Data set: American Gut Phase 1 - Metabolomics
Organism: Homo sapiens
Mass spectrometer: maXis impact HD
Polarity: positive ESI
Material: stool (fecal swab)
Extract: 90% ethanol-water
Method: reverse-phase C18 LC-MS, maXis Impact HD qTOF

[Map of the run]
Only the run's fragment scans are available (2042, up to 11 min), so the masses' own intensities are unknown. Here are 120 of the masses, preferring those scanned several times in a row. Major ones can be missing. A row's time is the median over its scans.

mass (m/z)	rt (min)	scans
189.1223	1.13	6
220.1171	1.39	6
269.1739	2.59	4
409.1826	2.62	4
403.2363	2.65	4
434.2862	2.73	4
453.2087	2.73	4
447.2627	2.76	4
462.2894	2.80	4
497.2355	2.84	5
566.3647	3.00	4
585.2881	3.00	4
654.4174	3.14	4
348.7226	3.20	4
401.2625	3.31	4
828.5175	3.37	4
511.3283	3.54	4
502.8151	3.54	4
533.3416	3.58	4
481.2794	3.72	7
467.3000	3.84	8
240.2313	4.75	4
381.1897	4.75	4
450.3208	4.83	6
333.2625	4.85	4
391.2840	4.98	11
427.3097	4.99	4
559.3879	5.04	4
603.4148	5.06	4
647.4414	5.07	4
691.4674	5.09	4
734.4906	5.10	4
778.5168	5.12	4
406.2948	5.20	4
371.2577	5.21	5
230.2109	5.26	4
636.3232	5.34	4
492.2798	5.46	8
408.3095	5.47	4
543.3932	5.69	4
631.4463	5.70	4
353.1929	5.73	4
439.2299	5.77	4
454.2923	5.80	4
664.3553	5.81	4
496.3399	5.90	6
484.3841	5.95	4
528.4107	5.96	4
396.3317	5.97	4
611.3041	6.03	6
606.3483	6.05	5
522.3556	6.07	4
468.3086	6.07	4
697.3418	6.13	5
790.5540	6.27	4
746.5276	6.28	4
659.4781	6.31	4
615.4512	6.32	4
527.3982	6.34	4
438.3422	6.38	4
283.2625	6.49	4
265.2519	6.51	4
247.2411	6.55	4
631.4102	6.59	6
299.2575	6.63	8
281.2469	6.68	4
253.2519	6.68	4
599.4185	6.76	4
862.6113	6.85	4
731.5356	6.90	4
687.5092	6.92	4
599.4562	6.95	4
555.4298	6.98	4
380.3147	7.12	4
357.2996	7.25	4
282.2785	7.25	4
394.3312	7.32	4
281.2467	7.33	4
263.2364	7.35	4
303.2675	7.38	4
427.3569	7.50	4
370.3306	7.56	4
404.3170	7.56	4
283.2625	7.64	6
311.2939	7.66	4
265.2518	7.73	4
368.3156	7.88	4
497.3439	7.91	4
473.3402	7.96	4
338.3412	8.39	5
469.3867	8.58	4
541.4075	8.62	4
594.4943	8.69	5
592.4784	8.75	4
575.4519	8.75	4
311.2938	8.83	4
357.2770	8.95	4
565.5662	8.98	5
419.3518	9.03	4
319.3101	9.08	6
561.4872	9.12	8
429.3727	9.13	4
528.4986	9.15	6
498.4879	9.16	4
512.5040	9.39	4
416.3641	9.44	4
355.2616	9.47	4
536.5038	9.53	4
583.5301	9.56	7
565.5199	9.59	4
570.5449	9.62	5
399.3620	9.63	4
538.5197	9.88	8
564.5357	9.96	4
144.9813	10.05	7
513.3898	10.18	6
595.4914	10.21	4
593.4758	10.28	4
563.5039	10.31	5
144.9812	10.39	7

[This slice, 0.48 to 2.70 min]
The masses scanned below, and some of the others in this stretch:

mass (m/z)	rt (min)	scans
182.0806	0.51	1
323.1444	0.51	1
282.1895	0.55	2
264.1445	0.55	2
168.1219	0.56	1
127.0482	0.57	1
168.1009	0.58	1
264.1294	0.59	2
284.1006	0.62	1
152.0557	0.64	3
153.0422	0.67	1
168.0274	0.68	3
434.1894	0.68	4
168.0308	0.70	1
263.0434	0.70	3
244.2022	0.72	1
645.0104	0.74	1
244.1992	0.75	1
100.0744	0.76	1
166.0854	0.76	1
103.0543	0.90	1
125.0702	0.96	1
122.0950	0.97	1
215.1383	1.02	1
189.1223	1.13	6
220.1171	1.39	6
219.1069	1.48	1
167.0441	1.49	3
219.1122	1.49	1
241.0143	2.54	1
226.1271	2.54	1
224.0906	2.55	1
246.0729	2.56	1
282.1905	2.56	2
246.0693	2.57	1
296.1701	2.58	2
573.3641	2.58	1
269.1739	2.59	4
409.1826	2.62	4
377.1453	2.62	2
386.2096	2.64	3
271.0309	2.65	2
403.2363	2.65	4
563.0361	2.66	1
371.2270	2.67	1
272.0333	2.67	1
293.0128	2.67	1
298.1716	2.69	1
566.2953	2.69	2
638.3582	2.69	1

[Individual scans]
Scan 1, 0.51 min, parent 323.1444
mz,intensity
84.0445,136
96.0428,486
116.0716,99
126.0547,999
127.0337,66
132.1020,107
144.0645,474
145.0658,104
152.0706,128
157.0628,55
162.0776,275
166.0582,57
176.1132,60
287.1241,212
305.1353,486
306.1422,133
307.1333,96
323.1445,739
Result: Ion formula C12H23N2O8+; adduct and structure open. Estimated probability 0.97.
Peak assignments:
  323.1445 = C12H23N2O8+ precursor
  162.0776 = C9H10N2O+•
  152.0706 = C8H10NO2+
  144.0645 = C6H10NO3+
  132.1020 = C6H14NO2+
  126.0547 = C6H8NO2+
  96.0428 = C5H6NO+
  84.0445 = C4H6NO+

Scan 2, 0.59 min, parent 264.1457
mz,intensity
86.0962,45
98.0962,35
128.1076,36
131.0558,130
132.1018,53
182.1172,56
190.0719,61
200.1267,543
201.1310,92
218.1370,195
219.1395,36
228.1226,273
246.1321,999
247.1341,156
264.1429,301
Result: Mass differences fit 2 H2O to 228.1226. Low-mass fragments fit 132.1018 C6H14NO2+. No formula scored well. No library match.

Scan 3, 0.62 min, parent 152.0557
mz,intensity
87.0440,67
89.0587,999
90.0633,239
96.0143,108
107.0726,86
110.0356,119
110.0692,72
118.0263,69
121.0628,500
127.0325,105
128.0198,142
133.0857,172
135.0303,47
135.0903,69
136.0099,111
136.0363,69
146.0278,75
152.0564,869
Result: Low-mass fragments fit 89.0587 C4H9O2+, 87.0440 C4H7O2+. Possible markers: 89.0587 (polyethylene glycol unit). No formula scored well. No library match.

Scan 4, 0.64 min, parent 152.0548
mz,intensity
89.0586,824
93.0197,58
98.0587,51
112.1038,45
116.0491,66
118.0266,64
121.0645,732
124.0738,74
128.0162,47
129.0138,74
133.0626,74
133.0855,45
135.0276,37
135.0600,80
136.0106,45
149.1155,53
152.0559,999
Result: Low-mass fragments fit 89.0586 C4H9O2+. Possible markers: 89.0586 (polyethylene glycol unit). No formula scored well. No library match.

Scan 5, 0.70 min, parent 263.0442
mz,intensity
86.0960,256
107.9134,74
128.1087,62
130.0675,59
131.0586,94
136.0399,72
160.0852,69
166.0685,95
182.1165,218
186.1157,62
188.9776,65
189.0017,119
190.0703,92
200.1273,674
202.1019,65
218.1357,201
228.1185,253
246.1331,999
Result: No formula scored well. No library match.

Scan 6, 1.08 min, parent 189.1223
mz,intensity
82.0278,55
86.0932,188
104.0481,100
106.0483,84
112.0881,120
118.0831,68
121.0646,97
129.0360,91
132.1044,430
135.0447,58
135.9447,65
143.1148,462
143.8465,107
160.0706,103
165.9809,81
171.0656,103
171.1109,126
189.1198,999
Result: Mass differences fit H2O to 171.1109. No formula scored well. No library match.

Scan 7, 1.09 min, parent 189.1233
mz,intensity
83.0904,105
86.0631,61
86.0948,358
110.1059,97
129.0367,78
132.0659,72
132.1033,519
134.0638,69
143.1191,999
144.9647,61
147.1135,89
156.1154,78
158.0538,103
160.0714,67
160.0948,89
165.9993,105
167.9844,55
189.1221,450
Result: Ion formula C8H17N2O3+; adduct and structure open. This scan alone may not settle the call.

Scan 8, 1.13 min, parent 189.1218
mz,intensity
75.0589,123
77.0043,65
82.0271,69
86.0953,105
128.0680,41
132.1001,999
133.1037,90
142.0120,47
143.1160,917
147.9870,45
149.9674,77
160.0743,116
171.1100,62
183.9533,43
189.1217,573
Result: Mass differences fit CH2O2 to 143.1160. Low-mass fragments fit 86.0953 C5H12N+. No formula scored well. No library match.

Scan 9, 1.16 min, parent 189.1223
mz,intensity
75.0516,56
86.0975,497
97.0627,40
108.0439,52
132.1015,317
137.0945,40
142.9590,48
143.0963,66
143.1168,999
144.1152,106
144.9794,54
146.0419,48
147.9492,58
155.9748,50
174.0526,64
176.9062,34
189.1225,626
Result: Ion C8H17N2O3+, likely [M+H]+ of C8H16N2O3; structure open. This scan alone may not settle the call. Estimated probability 0.79.
Peak assignments:
  189.1225 = C8H17N2O3+ precursor
  143.1168 = C7H15N2O+ loss of CH2O2
  132.1015 = C6H14NO2+ loss of C2H3NO
  108.0439 = C6H6NO+

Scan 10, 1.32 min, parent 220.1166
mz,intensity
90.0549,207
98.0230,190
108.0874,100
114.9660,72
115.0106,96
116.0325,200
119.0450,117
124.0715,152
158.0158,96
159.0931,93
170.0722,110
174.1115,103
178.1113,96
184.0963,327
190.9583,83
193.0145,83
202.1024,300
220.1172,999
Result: Ion formula probably C9H18NO5+.

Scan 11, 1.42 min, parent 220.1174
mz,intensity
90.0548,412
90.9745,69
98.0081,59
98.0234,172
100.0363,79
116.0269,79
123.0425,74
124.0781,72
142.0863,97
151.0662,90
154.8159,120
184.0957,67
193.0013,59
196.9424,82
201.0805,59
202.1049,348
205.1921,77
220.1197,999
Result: Mass differences fit H2O to 202.1049, 2 H2O to 184.0957. Low-mass fragments fit 90.0548 C3H8NO2+. No formula scored well. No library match.

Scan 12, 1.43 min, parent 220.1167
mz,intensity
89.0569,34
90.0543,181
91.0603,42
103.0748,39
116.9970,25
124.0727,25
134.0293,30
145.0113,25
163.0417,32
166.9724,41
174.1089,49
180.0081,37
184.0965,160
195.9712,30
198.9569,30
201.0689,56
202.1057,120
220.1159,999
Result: Ion formula C9H18NO5+; adduct and structure open.

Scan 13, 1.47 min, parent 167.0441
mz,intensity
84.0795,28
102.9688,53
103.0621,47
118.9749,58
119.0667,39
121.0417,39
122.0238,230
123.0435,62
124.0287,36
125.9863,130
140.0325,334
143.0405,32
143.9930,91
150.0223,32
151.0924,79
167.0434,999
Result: Ion formula C7H7N2O3+; adduct and structure open. This scan alone may not settle the call.

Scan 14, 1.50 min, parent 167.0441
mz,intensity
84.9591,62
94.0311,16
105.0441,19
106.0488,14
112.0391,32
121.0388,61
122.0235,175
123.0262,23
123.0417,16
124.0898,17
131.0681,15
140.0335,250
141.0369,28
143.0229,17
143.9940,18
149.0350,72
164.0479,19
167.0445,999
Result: Ion C7H7N2O3+, likely [M+H]+ of C7H6N2O3; structure open. Estimated probability 0.85. Likely class: Pyridines and derivatives. This scan alone may not settle the call.
Peak assignments:
  167.0445 = C7H7N2O3+ precursor
  140.0335 = C6H6NO3+ loss of HCN
  122.0235 = C6H4NO2+ loss of CH3NO
  121.0388 = C6H5N2O+ loss of CH2O2
  112.0391 = C5H6NO2+ loss of C2HNO
  105.0441 = C6H5N2+ loss of CH2O3

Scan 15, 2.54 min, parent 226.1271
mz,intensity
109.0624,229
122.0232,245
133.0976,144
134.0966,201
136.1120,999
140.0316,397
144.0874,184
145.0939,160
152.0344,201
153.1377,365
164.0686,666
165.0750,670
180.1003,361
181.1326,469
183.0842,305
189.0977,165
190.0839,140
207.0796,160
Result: Low-mass fragments fit 136.1120 C9H14N+. No formula scored well. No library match.

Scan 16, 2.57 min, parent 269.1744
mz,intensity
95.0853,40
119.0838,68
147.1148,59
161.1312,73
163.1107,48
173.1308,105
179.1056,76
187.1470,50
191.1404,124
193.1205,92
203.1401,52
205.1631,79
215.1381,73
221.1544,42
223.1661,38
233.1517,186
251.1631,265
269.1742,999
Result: Ion C15H25O4+, likely [M+H]+ of C15H24O4; structure open. Estimated probability 0.85.
Peak assignments:
  269.1742 = C15H25O4+ precursor
  251.1631 = C15H23O3+ loss of H2O
  233.1517 = C15H21O2+ loss of 2 H2O
  193.1205 = C12H17O2+ loss of C3H8O2
  187.1470 = C14H19+
  179.1056 = C11H15O2+ loss of C4H10O2
  173.1308 = C13H17+
  163.1107 = C11H15O+
  161.1312 = C12H17+
  119.0838 = C9H11+
  95.0853 = C7H11+
Chance of each structure for C15H24O4 [M+H]+:
  Deoxydihydro-artemisinin, CC1CCC2C(C)C(O)OC3OC4(C)CCC1C32O4 (0.10)
  CC1CCC2C(C)COC3OC4(C)CCC1C32OO4 (0.03)
  none of these (0.87)

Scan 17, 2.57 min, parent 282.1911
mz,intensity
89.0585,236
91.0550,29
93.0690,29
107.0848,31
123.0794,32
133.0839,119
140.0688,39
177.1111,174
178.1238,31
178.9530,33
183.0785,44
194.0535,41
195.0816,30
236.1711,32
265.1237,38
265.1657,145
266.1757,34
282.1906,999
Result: Ion formula C12H28NO6+; adduct and structure open. This scan alone may not settle the call.

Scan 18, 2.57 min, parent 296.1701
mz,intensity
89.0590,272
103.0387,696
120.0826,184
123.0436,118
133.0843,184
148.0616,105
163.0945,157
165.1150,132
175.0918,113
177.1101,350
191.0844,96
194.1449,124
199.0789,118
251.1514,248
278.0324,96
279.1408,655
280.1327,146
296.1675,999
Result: Tentatively 1,4,7,10,13,16-hexaoxacyclooctadecan-2-one, O=C1COCCOCCOCCOCCOCCO1 (C12H22O7, [M+NH4]+). This scan alone may not settle the call. Estimated probability 0.60.
Peak assignments:
  296.1675 = C12H26NO7+ precursor
  279.1408 = C12H23O7+ loss of NH3
  199.0789 = C6H15O7+ loss of C6H11N
  163.0945 = C7H15O4+
  133.0843 = C6H13O3+
  123.0436 = C7H7O2+
  103.0387 = C4H7O3+
  89.0590 = C4H9O2+
Chance of each structure for C12H22O7 [M+NH4]+:
  1,4,7,10,13,16-hexaoxacyclooctadecan-2-one, O=C1COCCOCCOCCOCCOCCO1 (0.60)
  none of these (0.40)

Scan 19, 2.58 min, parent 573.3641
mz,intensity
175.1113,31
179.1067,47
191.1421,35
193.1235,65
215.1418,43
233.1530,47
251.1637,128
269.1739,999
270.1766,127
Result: Ion formula C30H53O10+; adduct and structure open. Estimated probability 0.95.
Peak assignments:
  269.1739 = C15H25O4+
  251.1637 = C15H23O3+
  233.1530 = C15H21O2+
  215.1418 = C15H19O+

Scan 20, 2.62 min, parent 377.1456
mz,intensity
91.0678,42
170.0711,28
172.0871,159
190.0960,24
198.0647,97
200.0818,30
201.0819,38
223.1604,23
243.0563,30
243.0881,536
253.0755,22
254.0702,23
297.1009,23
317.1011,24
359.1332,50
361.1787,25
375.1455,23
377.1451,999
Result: Tentatively Riboflavin, Cc1cc2nc3c(=O)[nH]c(=O)nc-3n(CC(O)C(O)C(O)CO)c2cc1C (C17H20N4O6, [M+H]+). Estimated probability 0.58. Likely class: Pteridines and derivatives.
Peak assignments:
  377.1451 = C17H21N4O6+ precursor
  359.1332 = C17H19N4O5+ loss of H2O
  243.0881 = C14H13NO3+•
  198.0647 = C11H8N3O+
  190.0960 = C10H12N3O+
  172.0871 = C12H12O+•
  170.0711 = C10H8N3+
Chance of each structure for C17H20N4O6 [M+H]+:
  Riboflavin, Cc1cc2nc3c(=O)[nH]c(=O)nc-3n(CC(O)C(O)C(O)CO)c2cc1C (0.58)
  Cc1ccc2c(nc3c(=O)[nH]c(=O)nc-3n2CC(O)C(O)C(O)CO)c1C (0.06)
  Cc1ccc2nc3c(=O)[nH]c(=O)nc-3n(CC(O)C(O)C(O)CO)c2c1C (0.05)
  none of these (0.31)

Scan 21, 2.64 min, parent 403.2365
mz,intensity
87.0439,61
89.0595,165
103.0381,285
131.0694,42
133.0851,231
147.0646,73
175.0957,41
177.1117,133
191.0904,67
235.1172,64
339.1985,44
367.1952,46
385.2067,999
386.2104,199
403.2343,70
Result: Likely magnesium adduct ion: MgC14H36N4O6Na+. Estimated probability 0.73.

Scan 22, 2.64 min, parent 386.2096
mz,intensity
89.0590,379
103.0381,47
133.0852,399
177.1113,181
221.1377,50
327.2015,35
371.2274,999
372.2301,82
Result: Likely magnesium adduct ion: MgC13H34N2O9+. This scan alone may not settle the call. Estimated probability 0.73.

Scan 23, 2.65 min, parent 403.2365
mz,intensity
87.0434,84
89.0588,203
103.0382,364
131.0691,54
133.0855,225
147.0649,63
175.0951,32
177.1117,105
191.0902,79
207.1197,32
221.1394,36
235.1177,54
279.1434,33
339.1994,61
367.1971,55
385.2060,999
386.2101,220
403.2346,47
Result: Likely magnesium adduct ion: MgC14H36N4O6Na+. Estimated probability 0.73.

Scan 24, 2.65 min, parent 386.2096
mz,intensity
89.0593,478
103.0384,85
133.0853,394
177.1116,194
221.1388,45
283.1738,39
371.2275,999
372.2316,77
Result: Likely magnesium adduct ion: MgC13H34N2O9+. This scan alone may not settle the call. Estimated probability 0.73.

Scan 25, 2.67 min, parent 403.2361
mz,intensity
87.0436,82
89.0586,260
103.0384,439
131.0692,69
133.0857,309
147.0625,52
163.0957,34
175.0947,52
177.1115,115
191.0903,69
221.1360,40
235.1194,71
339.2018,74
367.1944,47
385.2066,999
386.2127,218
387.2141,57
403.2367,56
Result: Likely magnesium adduct ion: MgC14H36N4O6Na+. Estimated probability 0.73.

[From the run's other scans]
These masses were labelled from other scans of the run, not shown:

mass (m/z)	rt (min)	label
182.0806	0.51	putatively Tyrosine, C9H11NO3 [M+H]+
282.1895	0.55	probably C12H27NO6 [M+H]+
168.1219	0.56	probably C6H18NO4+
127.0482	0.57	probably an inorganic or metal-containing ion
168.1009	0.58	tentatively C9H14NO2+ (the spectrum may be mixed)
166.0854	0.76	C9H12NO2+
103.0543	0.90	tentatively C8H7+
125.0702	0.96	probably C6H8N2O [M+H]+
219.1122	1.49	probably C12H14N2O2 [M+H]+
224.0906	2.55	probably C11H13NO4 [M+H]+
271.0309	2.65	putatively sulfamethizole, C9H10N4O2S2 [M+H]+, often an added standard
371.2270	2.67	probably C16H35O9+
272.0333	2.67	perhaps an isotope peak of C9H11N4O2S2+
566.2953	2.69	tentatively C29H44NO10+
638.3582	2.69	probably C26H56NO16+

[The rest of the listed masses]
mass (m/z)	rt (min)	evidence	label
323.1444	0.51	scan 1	C12H23N2O8+
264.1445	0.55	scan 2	not assigned
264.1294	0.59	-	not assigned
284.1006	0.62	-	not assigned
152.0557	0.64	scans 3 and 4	not assigned
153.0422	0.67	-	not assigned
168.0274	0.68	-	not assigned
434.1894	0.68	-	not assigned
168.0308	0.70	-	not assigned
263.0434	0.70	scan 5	not assigned
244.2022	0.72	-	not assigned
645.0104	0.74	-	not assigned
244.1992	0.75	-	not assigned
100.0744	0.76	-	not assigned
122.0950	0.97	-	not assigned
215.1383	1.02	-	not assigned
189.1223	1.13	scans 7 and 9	probably C8H16N2O3 [M+H]+
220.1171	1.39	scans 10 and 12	tentatively C9H18NO5+
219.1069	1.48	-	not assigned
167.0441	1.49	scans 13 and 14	probably C7H6N2O3 [M+H]+
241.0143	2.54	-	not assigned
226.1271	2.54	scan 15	not assigned
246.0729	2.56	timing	probably [M+Na]+ of the molecule that gives 224.0906 (C11H13NO4)
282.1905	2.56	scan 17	probably C12H28NO6+
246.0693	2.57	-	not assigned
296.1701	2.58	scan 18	tentatively 1,4,7,10,13,16-hexaoxacyclooctadecan-2-one, C12H22O7 [M+NH4]+, usually a lab contaminant
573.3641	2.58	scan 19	C30H53O10+
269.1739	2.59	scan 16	probably C15H24O4 [M+H]+
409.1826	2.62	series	likely an ethoxylated polymer, in a series 44.026 Da apart in neutral mass
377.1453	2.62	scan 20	tentatively Riboflavin, C17H20N4O6 [M+H]+
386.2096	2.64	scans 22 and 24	probably a magnesium adduct ion
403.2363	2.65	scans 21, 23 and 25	probably a magnesium adduct ion
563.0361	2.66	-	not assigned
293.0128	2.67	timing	probably [M+Na]+ of the molecule that gives 271.0309 (putatively sulfamethizole), often an added standard
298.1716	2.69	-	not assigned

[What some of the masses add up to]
- At 2.55 min, 2 masses probably come from one molecule, C11H13NO4: 224.0906 [M+H]+ and 246.0729 [M+Na]+.
- At 2.65 min, 2 masses probably come from one molecule, putatively sulfamethizole (C9H10N4O2S2), often an added standard: 271.0309 [M+H]+ and 293.0128 [M+Na]+.